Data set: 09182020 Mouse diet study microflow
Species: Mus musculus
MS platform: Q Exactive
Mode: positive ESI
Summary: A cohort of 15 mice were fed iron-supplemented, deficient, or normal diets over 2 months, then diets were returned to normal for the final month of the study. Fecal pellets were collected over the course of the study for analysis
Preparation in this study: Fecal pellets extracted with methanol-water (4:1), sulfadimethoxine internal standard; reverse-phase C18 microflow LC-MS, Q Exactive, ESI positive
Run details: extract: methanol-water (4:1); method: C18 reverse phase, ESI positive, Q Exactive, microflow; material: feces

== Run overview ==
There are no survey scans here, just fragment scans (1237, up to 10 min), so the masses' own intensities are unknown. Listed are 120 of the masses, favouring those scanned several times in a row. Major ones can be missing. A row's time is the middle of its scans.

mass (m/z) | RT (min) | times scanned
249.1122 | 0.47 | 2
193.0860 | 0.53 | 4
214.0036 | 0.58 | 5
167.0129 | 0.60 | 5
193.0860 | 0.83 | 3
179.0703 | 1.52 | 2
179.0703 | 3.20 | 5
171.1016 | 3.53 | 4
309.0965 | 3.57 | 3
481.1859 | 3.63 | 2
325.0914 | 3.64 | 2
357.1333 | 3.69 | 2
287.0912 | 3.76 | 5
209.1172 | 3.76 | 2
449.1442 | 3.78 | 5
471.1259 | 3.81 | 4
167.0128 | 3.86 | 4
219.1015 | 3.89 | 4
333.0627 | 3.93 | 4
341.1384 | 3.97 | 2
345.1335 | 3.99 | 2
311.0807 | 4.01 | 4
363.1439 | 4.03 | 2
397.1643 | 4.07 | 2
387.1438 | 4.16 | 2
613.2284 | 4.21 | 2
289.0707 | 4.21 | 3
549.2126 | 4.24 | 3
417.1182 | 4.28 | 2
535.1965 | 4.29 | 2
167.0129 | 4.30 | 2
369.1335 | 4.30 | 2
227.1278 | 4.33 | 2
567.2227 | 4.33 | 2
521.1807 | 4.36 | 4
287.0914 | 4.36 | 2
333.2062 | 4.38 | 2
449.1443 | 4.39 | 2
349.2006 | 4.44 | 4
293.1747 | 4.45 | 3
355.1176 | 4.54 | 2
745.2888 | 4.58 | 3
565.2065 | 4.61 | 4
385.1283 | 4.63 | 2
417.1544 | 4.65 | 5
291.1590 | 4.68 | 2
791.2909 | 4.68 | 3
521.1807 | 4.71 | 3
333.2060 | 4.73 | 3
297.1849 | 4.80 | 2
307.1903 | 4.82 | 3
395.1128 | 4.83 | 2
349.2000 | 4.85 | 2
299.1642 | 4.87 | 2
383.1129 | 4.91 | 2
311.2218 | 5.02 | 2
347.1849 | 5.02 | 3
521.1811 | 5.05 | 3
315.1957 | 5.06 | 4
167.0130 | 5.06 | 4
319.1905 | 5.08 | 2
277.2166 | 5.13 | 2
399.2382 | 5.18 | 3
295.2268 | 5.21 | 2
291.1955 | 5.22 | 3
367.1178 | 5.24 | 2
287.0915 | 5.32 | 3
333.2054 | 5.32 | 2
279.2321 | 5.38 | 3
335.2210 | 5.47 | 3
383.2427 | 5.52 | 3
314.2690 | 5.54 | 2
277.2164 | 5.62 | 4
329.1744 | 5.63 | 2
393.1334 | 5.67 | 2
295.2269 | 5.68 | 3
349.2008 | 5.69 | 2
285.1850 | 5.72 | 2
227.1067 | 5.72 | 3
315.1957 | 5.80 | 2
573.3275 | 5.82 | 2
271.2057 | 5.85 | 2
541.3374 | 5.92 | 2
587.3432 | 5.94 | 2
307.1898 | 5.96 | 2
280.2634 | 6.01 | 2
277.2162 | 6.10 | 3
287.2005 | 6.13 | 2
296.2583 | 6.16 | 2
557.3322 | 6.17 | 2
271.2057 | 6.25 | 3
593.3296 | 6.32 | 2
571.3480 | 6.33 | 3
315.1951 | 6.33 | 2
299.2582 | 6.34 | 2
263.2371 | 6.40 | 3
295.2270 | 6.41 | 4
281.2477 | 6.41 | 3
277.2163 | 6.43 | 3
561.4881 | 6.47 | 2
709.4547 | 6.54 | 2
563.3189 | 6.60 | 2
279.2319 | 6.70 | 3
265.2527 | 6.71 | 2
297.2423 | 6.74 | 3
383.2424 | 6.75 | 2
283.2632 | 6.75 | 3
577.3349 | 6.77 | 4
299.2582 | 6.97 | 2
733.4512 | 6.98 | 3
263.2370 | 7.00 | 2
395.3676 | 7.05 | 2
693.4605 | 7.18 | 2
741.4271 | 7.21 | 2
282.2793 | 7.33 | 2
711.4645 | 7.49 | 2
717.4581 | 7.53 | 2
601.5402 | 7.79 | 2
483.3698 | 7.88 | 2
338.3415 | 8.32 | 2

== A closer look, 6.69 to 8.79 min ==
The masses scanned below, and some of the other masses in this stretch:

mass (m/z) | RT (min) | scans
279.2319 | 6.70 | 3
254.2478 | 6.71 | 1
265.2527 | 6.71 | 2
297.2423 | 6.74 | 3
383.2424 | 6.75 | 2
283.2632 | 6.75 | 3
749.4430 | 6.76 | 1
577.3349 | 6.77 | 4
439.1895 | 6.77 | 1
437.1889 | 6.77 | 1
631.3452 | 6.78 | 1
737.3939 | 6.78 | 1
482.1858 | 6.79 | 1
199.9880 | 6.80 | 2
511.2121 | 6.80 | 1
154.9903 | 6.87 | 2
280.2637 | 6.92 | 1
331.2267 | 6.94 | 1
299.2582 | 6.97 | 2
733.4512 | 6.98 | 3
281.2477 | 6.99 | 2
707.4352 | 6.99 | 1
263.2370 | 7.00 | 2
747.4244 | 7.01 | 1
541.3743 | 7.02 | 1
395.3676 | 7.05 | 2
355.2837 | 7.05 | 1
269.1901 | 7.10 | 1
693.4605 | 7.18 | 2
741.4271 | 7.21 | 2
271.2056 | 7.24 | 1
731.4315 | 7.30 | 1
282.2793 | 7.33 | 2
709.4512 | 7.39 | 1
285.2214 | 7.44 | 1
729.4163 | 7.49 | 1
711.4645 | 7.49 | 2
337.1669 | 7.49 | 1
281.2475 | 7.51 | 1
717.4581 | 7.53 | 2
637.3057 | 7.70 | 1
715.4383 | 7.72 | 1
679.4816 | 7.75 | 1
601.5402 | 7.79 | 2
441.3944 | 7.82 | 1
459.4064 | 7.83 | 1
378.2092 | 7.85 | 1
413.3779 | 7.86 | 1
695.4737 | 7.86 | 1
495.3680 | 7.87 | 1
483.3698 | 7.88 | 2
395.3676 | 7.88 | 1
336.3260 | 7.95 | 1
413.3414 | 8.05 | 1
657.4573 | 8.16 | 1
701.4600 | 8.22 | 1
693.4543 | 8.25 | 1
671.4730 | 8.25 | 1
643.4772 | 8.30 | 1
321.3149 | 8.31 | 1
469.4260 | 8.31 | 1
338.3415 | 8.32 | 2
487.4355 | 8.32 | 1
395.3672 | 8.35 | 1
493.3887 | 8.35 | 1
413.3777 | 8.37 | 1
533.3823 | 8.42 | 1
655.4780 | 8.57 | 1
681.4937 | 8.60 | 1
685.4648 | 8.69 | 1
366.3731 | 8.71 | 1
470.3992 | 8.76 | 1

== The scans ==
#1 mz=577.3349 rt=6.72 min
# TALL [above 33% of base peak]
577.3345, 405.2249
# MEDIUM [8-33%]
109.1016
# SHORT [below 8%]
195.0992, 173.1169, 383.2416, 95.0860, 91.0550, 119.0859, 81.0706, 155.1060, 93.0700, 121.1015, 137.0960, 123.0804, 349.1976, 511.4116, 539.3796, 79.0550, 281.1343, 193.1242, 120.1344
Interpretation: Ion formula probably C30H50NaO9+.
Assigned peaks:
  m/z 81.0706 C6H9+
  m/z 91.0550 C7H7+
  m/z 95.0860 C7H11+
  m/z 109.1016 C8H13+
  m/z 119.0859 C9H11+
  m/z 173.1169 C9H17O3+
  m/z 195.0992 C9H16NaO3+
  m/z 383.2416 C19H36NaO6+
  m/z 405.2249 C21H34NaO6+
  m/z 577.3345 C30H50NaO9+ (precursor)

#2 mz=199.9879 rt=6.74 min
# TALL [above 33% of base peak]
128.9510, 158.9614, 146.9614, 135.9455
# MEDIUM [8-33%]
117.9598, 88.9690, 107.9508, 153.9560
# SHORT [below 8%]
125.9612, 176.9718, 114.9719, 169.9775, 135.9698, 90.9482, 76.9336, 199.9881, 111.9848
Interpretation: Reads as inorganic or metal-containing ion. Estimated probability 0.80.

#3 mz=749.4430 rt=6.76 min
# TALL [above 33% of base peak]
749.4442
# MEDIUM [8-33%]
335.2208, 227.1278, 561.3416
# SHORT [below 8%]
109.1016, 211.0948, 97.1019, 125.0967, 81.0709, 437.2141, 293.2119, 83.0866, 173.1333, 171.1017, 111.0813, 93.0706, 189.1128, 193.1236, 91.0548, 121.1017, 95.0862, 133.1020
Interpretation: By mass alone: 173.1333 C13H17+, 171.1017 C9H15O3+, 125.0967 C8H13O+, 109.1016 C8H13+, 91.0548 C7H7+. Possible markers: 91.0548 (benzyl or tropylium). No formula scored well. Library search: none.

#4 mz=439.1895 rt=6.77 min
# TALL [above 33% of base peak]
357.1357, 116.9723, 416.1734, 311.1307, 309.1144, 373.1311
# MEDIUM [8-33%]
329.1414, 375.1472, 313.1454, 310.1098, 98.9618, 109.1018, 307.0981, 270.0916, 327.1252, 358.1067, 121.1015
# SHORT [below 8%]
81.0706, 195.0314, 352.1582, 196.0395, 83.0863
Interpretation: By mass alone: 109.1018 C8H13+. No formula scored well. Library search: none.

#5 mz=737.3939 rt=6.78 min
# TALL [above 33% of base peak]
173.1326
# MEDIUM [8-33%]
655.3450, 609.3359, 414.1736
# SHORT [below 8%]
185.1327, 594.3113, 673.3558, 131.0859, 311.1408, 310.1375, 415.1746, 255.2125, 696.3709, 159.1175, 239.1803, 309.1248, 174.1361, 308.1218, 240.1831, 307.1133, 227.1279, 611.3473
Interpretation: By mass alone: 173.1326 C13H17+, 131.0859 C10H11+. No formula scored well. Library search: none.

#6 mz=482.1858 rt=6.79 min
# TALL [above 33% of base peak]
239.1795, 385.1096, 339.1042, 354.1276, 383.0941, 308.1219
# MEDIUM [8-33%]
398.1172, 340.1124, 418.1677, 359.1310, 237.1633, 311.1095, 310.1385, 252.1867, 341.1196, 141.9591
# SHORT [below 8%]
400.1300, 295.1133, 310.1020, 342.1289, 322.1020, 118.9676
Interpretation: No formula scored well. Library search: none.

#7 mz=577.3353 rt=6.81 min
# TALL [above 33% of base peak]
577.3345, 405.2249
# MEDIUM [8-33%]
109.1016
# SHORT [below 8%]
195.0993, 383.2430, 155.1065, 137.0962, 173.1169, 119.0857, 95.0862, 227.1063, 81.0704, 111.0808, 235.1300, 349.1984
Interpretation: Ion formula probably C30H50NaO9+.
Assigned peaks:
  m/z 109.1016 C8H13+
  m/z 155.1065 C9H15O2+
  m/z 195.0993 C9H16NaO3+
  m/z 383.2430 C21H35O6+
  m/z 405.2249 C21H34NaO6+
  m/z 577.3345 C30H50NaO9+ (precursor)

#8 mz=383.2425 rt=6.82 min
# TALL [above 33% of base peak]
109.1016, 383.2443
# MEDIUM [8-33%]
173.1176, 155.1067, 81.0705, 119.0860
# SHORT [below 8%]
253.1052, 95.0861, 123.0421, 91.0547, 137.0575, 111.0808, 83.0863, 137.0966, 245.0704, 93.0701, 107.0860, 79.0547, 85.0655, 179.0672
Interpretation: Candidate ion formulas, none certain: C21H35O6+, score 0.77. Under C21H35O6+: peaks explained: 173.1176 C9H17O3+, 155.1067 C9H15O2+, 137.0966 C9H13O+, 119.0860 C9H11+, 111.0808 C7H11O+, 109.1016 C8H13+, 95.0861 C7H11+, 91.0547 C7H7+, 83.0863 C6H11+, 81.0705 C6H9+. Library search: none.

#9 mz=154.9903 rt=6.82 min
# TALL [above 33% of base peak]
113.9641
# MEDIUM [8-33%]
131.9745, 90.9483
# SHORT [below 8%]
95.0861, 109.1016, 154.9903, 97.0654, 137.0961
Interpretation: Probably not a sample metabolite as such: iron adduct ion, FeC4H7N2O+. Estimated probability 0.92.

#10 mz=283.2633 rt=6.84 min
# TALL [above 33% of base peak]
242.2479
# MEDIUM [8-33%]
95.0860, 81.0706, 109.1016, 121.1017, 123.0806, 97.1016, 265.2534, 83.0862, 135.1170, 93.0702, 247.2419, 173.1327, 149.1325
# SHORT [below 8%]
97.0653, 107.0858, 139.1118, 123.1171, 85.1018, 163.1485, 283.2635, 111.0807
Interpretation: Composition C18H35O2+; not identified further. Much of the strong signal is not assigned to this ion.

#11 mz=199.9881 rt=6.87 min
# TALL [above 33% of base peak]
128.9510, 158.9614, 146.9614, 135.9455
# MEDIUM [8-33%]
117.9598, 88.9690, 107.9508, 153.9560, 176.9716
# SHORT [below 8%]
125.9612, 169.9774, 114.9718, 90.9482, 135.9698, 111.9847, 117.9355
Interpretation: Reads as inorganic or metal-containing ion. Estimated probability 0.80.

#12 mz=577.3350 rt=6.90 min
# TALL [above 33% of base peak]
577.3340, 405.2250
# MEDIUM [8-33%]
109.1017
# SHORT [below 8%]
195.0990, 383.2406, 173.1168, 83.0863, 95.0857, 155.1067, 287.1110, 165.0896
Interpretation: Ion formula probably C30H50NaO9+.
Assigned peaks:
  m/z 83.0863 C6H11+
  m/z 95.0857 C7H11+
  m/z 109.1017 C8H13+
  m/z 155.1067 C9H15O2+
  m/z 173.1168 C9H17O3+
  m/z 195.0990 C9H16NaO3+
  m/z 383.2406 C19H36NaO6+
  m/z 405.2250 C21H34NaO6+
  m/z 577.3340 C30H50NaO9+ (precursor)

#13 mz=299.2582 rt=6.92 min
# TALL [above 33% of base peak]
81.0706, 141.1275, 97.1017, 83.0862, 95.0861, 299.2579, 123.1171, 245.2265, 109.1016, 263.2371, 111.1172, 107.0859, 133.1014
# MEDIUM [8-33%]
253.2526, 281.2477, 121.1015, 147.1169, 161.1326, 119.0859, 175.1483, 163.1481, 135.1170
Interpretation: C18H35O3+; most likely C18H34O3 as [M+H]+. No structure assigned. Estimated probability 0.81.
Chance of each structure for C18H34O3 [M+H]+:
  FA 18:1+1O, CCCCCCCCC1OC1CCCCCCCC(=O)O 0.16
  10-Oxooctadecanoic acid, CCCCCCCCC(=O)CCCCCCCCC(=O)O 0.05
  12-Oxooctadecanoic acid, CCCCCCC(=O)CCCCCCCCCCC(=O)O 0.04
  other 0.75
Assigned peaks:
  m/z 81.0706 C6H9+
  m/z 83.0862 C6H11+
  m/z 95.0861 C7H11+
  m/z 97.1017 C7H13+
  m/z 107.0859 C8H11+
  m/z 109.1016 C8H13+
  m/z 111.1172 C8H15+
  m/z 119.0859 C9H11+
  m/z 123.1171 C9H15+
  m/z 133.1014 C10H13+
  m/z 135.1170 C10H15+
  m/z 141.1275 C9H17O+
  m/z 147.1169 C11H15+
  m/z 161.1326 C12H17+
  m/z 163.1481 C12H19+
  m/z 245.2265 C18H29+
  m/z 253.2526 C17H33O+
  m/z 263.2371 C18H31O+
  m/z 281.2477 C18H33O2+
  m/z 299.2579 C18H35O3+ (precursor)

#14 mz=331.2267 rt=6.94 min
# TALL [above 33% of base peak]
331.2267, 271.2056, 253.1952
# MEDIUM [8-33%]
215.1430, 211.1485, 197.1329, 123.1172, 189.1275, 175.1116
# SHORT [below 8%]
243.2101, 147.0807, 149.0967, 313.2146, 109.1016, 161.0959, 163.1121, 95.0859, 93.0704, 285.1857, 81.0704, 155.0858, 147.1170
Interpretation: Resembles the [M+H-H2O]+ spectrum of 7-hydroxy-1,4a-dimethyl-9-oxo-7-propan-2-yl-2,3,4,4b,5,6,10,10a-octahydrophenanthrene-1-carboxylic acid (CC(C)C1(O)C=C2C(=O)CC3C(C)(C(=O)O)CCCC3(C)C2CC1, m/z 317.2111); the precursor differs by +CH2. That gives C21H31O3+. Likely change: one more CH2 (methylated form or homolog). The scaffold is a hypothesis.
Assigned peaks:
  m/z 81.0704 C6H9+
  m/z 93.0704 C7H9+
  m/z 95.0859 C7H11+
  m/z 109.1016 C8H13+
  m/z 123.1172 C9H15+
  m/z 147.0807 C10H11O+
  m/z 147.1170 C11H15+
  m/z 149.0967 C10H13O+
  m/z 161.0959 C11H13O+
  m/z 163.1121 C11H15O+
  m/z 175.1116 C12H15O+
  m/z 189.1275 C13H17O+
  m/z 197.1329 C15H17+
  m/z 211.1485 C16H19+
  m/z 215.1430 C15H19O+
  m/z 253.1952 C19H25+
  m/z 271.2056 C19H27O+
  m/z 285.1857 C19H25O2+
  m/z 331.2267 C21H31O3+ (precursor)

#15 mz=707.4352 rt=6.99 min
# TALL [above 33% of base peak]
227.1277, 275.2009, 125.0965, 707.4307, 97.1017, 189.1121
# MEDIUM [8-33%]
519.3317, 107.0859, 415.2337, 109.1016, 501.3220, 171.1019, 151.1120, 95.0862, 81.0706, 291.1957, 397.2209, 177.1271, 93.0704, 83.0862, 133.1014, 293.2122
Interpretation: Candidate ion formulas, none certain: C39H63O11+, score 0.54. Top candidate: [M+H]+ of C39H62O11. Under C39H63O11+: assigned ions: 519.3317 C30H47O7+, 501.3220 C30H45O6+, 415.2337 C21H35O8+, 293.2122 C18H29O3+, 291.1957 C18H27O3+, 275.2009 C18H27O2+, 227.1277 C12H19O4+, 189.1121 C9H17O4+, 177.1271 C12H17O+, 171.1019 C9H15O3+, 151.1120 C10H15O+, 133.1014 C10H13+, 125.0965 C8H13O+, 109.1016 C8H13+, 107.0859 C8H11+, 97.1017 C7H13+, 95.0862 C7H11+, 93.0704 C7H9+, 83.0862 C6H11+, 81.0706 C6H9+. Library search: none.

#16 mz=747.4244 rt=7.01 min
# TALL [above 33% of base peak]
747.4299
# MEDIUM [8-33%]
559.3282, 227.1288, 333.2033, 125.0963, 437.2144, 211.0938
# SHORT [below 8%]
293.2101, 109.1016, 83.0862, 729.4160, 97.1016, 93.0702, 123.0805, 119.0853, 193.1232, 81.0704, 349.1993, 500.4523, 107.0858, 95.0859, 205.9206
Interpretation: Losses from the precursor: H2O to 729.4160. By mass alone: 125.0963 C8H13O+, 123.0805 C8H11O+, 119.0853 C9H11+, 109.1016 C8H13+, 107.0858 C8H11+, 97.1016 C7H13+, 95.0859 C7H11+, 93.0702 C7H9+, 81.0704 C6H9+. No formula scored well. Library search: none.

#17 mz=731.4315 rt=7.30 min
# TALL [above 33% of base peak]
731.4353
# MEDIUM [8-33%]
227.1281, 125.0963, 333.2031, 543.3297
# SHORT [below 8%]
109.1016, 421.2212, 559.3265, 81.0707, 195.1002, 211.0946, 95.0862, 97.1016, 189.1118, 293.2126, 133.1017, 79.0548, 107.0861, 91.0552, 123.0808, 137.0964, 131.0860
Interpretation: By mass alone: 137.0964 C9H13O+, 133.1017 C10H13+, 131.0860 C10H11+, 125.0963 C8H13O+, 123.0808 C8H11O+, 109.1016 C8H13+, 107.0861 C8H11+, 97.1016 C7H13+, 95.0862 C7H11+, 79.0548 C6H7+. No formula scored well. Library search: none.

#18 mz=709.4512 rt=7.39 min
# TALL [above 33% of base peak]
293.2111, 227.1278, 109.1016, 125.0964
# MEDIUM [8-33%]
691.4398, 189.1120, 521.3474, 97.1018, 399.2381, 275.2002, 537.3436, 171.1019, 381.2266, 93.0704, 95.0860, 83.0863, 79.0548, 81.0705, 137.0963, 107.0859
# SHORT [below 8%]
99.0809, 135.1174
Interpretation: By mass alone: 171.1019 C9H15O3+, 137.0963 C9H13O+, 135.1174 C10H15+, 125.0964 C8H13O+, 109.1016 C8H13+, 107.0859 C8H11+, 99.0809 C6H11O+, 97.1018 C7H13+, 95.0860 C7H11+, 93.0704 C7H9+, 81.0705 C6H9+, 79.0548 C6H7+. Candidate ion formulas, none certain: C37H66NaO11+, score 0.35. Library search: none.

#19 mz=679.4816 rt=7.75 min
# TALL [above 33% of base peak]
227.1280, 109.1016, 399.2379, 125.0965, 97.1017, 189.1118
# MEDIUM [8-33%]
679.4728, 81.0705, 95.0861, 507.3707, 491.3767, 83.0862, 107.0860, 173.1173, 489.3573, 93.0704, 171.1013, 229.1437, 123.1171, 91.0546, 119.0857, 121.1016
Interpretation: By mass alone: 173.1173 C9H17O3+, 125.0965 C8H13O+, 123.1171 C9H15+, 119.0857 C9H11+, 109.1016 C8H13+, 107.0860 C8H11+, 97.1017 C7H13+, 95.0861 C7H11+, 93.0704 C7H9+, 91.0546 C7H7+, 81.0705 C6H9+. No formula scored well. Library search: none.

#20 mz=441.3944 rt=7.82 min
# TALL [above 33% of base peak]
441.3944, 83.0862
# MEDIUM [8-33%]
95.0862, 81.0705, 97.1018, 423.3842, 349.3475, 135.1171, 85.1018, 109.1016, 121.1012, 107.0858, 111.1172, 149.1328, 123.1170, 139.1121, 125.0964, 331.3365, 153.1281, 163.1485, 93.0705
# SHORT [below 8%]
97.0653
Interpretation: Composition C27H53O4+; not identified further. Estimated probability 1.00.
Assigned peaks:
  m/z 81.0705 C6H9+
  m/z 83.0862 C6H11+
  m/z 85.1018 C6H13+
  m/z 93.0705 C7H9+
  m/z 95.0862 C7H11+
  m/z 97.0653 C6H9O+
  m/z 97.1018 C7H13+
  m/z 107.0858 C8H11+
  m/z 109.1016 C8H13+
  m/z 111.1172 C8H15+
  m/z 123.1170 C9H15+
  m/z 125.0964 C8H13O+
  m/z 135.1171 C10H15+
  m/z 139.1121 C9H15O+
  m/z 149.1328 C11H17+
  m/z 153.1281 C10H17O+
  m/z 163.1485 C12H19+
  m/z 331.3365 C24H43+
  m/z 349.3475 C24H45O+
  m/z 423.3842 C27H51O3+
  m/z 441.3944 C27H53O4+ (precursor)

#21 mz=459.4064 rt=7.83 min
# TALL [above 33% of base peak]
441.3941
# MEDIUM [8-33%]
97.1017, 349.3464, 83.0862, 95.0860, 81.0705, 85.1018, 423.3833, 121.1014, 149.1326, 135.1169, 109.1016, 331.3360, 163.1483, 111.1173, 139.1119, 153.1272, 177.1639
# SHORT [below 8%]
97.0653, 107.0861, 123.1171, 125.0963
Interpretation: A weak lead: MG 24:0;O, C27H54O5, [M+H]+. Estimated probability 0.69.
Assigned peaks:
  m/z 81.0705 C6H9+
  m/z 83.0862 C6H11+
  m/z 85.1018 C6H13+
  m/z 95.0860 C7H11+
  m/z 97.0653 C6H9O+
  m/z 97.1017 C7H13+
  m/z 107.0861 C8H11+
  m/z 109.1016 C8H13+
  m/z 111.1173 C8H15+
  m/z 123.1171 C9H15+
  m/z 125.0963 C8H13O+
  m/z 135.1169 C10H15+
  m/z 139.1119 C9H15O+
  m/z 149.1326 C11H17+
  m/z 153.1272 C10H17O+
  m/z 163.1483 C12H19+
  m/z 177.1639 C13H21+
  m/z 331.3360 C24H43+
  m/z 349.3464 C24H45O+
  m/z 423.3833 C27H51O3+
  m/z 441.3941 C27H53O4+

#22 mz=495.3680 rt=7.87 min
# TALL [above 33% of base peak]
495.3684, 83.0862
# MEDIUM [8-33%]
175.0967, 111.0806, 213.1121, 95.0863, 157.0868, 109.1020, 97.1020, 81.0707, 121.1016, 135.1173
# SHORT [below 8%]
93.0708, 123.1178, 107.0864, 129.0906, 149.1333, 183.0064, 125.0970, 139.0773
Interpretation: By mass alone: 149.1333 C11H17+, 135.1173 C10H15+, 111.0806 C7H11O+. No formula scored well. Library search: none.

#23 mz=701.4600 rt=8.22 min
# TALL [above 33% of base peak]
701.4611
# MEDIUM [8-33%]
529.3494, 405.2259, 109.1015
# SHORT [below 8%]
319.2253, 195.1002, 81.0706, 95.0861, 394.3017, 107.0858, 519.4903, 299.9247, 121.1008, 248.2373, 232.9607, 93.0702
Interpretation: By mass alone: 109.1015 C8H13+, 107.0858 C8H11+, 95.0861 C7H11+, 93.0702 C7H9+. No formula scored well. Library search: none.

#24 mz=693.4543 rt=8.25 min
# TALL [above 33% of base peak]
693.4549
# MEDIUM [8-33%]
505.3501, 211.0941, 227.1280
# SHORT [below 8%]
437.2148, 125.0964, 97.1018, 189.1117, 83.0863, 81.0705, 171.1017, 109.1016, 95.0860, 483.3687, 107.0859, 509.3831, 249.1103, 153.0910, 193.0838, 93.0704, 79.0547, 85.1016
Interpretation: Ion formula probably C37H66NaO10+.
Assigned peaks:
  m/z 79.0547 C6H7+
  m/z 81.0705 C6H9+
  m/z 83.0863 C6H11+
  m/z 85.1016 C6H13+
  m/z 93.0704 C7H9+
  m/z 95.0860 C7H11+
  m/z 97.1018 C7H13+
  m/z 107.0859 C8H11+
  m/z 109.1016 C8H13+
  m/z 125.0964 C8H13O+
  m/z 153.0910 C9H13O2+
  m/z 171.1017 C9H15O3+
  m/z 189.1117 C9H17O4+
  m/z 193.0838 C9H14NaO3+
  m/z 211.0941 C9H16NaO4+
  m/z 227.1280 C12H19O4+
  m/z 249.1103 C12H18NaO4+
  m/z 437.2148 C21H34NaO8+
  m/z 483.3687 C28H51O6+
  m/z 505.3501 C28H50NaO6+
  m/z 509.3831 C28H54NaO6+
  m/z 693.4549 C37H66NaO10+ (precursor)

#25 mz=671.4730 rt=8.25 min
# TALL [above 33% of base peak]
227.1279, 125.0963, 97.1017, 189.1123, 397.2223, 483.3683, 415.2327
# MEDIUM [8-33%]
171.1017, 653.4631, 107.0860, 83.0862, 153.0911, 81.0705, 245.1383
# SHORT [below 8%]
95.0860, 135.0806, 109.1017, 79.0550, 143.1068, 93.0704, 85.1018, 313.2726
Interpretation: Ion formula probably C37H67O10+.
Assigned peaks:
  m/z 79.0550 C6H7+
  m/z 81.0705 C6H9+
  m/z 83.0862 C6H11+
  m/z 93.0704 C7H9+
  m/z 95.0860 C7H11+
  m/z 97.1017 C7H13+
  m/z 107.0860 C8H11+
  m/z 109.1017 C8H13+
  m/z 125.0963 C8H13O+
  m/z 135.0806 C9H11O+
  m/z 143.1068 C8H15O2+
  m/z 153.0911 C9H13O2+
  m/z 171.1017 C9H15O3+
  m/z 189.1123 C9H17O4+
  m/z 227.1279 C12H19O4+
  m/z 245.1383 C12H21O5+
  m/z 397.2223 C21H33O7+
  m/z 415.2327 C21H35O8+
  m/z 483.3683 C28H51O6+
  m/z 653.4631 C37H65O9+

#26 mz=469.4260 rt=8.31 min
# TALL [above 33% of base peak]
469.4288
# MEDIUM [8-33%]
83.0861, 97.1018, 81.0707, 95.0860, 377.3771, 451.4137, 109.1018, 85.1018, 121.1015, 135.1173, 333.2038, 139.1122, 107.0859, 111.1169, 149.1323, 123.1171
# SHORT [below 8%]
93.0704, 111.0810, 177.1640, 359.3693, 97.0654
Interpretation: Composition C29H57O4+; not identified further. Estimated probability 0.99.
Assigned peaks:
  m/z 81.0707 C6H9+
  m/z 83.0861 C6H11+
  m/z 85.1018 C6H13+
  m/z 93.0704 C7H9+
  m/z 95.0860 C7H11+
  m/z 97.0654 C6H9O+
  m/z 97.1018 C7H13+
  m/z 107.0859 C8H11+
  m/z 109.1018 C8H13+
  m/z 111.0810 C7H11O+
  m/z 111.1169 C8H15+
  m/z 123.1171 C9H15+
  m/z 135.1173 C10H15+
  m/z 139.1122 C9H15O+
  m/z 149.1323 C11H17+
  m/z 177.1640 C13H21+
  m/z 469.4288 C29H57O4+ (precursor)

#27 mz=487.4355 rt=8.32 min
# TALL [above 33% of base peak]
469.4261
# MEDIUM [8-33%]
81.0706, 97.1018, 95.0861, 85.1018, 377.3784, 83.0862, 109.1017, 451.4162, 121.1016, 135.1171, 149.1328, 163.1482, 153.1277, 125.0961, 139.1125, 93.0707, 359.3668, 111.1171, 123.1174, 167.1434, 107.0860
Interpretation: Likely the lipid MG 26:0;O (C29H58O5, [M+H]+). Estimated probability 0.79.
Assigned peaks:
  m/z 81.0706 C6H9+
  m/z 83.0862 C6H11+
  m/z 85.1018 C6H13+
  m/z 93.0707 C7H9+
  m/z 95.0861 C7H11+
  m/z 97.1018 C7H13+
  m/z 107.0860 C8H11+
  m/z 109.1017 C8H13+
  m/z 111.1171 C8H15+
  m/z 123.1174 C9H15+
  m/z 125.0961 C8H13O+
  m/z 135.1171 C10H15+
  m/z 139.1125 C9H15O+
  m/z 149.1328 C11H17+
  m/z 153.1277 C10H17O+
  m/z 163.1482 C12H19+
  m/z 167.1434 C11H19O+
  m/z 377.3784 C26H49O+
  m/z 451.4162 C29H55O3+
  m/z 469.4261 C29H57O4+

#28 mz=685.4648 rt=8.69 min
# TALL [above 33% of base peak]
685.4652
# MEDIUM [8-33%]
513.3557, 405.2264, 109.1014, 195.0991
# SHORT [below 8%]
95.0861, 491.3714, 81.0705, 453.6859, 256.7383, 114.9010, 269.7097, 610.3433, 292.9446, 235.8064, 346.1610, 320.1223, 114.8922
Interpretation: Ion formula probably C39H66NaO8+.
Assigned peaks:
  m/z 81.0705 C6H9+
  m/z 95.0861 C7H11+
  m/z 109.1014 C8H13+
  m/z 195.0991 C9H16NaO3+
  m/z 405.2264 C21H34NaO6+
  m/z 491.3714 C28H52NaO5+
  m/z 513.3557 C30H50NaO5+
  m/z 685.4652 C39H66NaO8+ (precursor)

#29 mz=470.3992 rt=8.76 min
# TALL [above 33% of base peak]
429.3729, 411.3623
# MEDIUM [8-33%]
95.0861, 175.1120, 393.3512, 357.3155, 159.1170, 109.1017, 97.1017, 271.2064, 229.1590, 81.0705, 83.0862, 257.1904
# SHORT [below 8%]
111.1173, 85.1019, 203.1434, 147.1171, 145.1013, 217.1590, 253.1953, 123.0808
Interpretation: Candidate ion formulas, none certain: C31H52NO2+, score 0.87. Top candidate: [M+H]+ of C31H51NO2. Under C31H52NO2+: fragment formulas: 429.3729 C29H49O2+, 411.3623 C29H47O+, 357.3155 C25H41O+, 271.2064 C19H27O+, 257.1904 C18H25O+, 253.1953 C19H25+, 229.1590 C16H21O+, 217.1590 C15H21O+, 203.1434 C14H19O+, 175.1120 C12H15O+, 159.1170 C12H15+, 147.1171 C11H15+, 145.1013 C11H13+, 123.0808 C8H11O+, 111.1173 C8H15+, 109.1017 C8H13+, 97.1017 C7H13+, 95.0861 C7H11+, 85.1019 C6H13+, 83.0862 C6H11+, 81.0705 C6H9+. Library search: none.

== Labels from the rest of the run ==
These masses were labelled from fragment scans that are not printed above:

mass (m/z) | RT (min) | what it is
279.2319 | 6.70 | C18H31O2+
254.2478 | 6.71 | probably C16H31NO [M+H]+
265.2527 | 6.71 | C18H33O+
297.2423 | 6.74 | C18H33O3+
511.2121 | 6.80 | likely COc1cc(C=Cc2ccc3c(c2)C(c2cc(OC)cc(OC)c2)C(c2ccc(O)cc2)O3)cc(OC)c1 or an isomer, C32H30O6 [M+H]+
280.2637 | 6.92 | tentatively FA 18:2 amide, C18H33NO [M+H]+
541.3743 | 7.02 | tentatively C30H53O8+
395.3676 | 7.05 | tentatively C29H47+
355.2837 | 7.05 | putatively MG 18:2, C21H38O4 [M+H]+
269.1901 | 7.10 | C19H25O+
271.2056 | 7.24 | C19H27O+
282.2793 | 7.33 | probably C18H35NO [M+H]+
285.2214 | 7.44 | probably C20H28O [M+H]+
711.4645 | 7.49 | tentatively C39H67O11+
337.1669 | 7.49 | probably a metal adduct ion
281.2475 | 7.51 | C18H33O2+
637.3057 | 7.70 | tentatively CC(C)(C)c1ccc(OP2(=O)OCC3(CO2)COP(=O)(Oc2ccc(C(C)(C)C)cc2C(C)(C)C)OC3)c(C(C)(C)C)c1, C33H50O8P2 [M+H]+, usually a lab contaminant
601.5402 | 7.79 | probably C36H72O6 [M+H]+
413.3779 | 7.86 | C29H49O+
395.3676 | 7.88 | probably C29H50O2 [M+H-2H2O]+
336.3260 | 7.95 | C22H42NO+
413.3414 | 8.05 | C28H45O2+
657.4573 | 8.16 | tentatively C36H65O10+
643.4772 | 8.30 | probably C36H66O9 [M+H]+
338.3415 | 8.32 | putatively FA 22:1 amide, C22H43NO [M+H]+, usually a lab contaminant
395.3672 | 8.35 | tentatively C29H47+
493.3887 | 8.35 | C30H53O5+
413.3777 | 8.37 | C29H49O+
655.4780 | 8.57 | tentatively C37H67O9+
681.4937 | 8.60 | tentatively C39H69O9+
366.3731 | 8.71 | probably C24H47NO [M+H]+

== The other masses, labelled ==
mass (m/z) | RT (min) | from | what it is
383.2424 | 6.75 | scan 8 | unlabelled
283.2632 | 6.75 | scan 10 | probably C18H35O2+ (the spectrum may be mixed)
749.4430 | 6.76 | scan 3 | unlabelled
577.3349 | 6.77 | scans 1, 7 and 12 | tentatively C30H50NaO9+
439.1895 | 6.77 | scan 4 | unlabelled
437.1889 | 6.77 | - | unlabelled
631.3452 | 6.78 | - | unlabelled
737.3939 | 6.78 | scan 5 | unlabelled
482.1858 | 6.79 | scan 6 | unlabelled
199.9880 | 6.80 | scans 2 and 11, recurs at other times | probably an inorganic or metal-containing ion (perhaps background, or a peak's tail)
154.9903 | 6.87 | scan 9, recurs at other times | probably an iron adduct ion (perhaps background, or a peak's tail)
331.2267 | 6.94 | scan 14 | C21H31O3+
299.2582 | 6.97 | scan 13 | probably C18H34O3 [M+H]+
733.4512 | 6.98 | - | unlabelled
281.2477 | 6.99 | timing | probably [M+H-H2O]+ of the molecule that gives 299.2582 (C18H34O3)
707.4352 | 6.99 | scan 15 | unlabelled
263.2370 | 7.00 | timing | probably [M+H-NH3]+ of the molecule that gives 280.2637 (tentatively FA 18:2 amide)
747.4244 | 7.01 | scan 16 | unlabelled
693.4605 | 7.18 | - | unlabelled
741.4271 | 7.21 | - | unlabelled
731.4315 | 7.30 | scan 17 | unlabelled
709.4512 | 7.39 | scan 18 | unlabelled
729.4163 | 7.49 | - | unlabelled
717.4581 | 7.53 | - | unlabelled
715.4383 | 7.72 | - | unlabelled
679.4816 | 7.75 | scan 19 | unlabelled
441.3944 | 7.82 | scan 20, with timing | probably [M+H-H2O]+ of the molecule that gives 459.4064 (tentatively MG 24:0;O)
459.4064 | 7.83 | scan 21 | tentatively MG 24:0;O, C27H54O5 [M+H]+
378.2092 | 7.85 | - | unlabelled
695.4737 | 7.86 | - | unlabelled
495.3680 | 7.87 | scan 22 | unlabelled
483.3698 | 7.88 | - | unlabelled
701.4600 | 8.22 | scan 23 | unlabelled
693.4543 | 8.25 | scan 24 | tentatively C37H66NaO10+
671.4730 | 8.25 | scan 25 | tentatively C37H67O10+
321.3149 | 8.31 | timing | probably [M+H-NH3]+ of the molecule that gives 338.3415 (putatively FA 22:1 amide), usually a lab contaminant
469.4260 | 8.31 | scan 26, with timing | probably [M+H-H2O]+ of the molecule that gives 487.4355 (likely MG 26:0;O)
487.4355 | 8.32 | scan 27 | likely MG 26:0;O, C29H58O5 [M+H]+
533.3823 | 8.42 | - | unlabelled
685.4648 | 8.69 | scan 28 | tentatively C39H66NaO8+
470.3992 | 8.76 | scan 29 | unlabelled

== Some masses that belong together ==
- At 6.92 min, 2 masses probably come from one molecule, tentatively FA 18:2 amide (C18H33NO): 280.2637 [M+H]+ and 263.2370 [M+H-NH3]+.
- At 6.97 min, 2 masses probably come from one molecule, C18H34O3: 299.2582 [M+H]+ and 281.2477 [M+H-H2O]+.
- At 7.83 min, 2 masses probably come from one molecule, tentatively MG 24:0;O (C27H54O5): 459.4064 [M+H]+ and 441.3944 [M+H-H2O]+.
- At 8.32 min, 2 masses probably come from one molecule, putatively FA 22:1 amide (C22H43NO), usually a lab contaminant: 338.3415 [M+H]+ and 321.3149 [M+H-NH3]+.
- At 8.32 min, 2 masses probably come from one molecule, likely MG 26:0;O (C29H58O5): 487.4355 [M+H]+ and 469.4260 [M+H-H2O]+.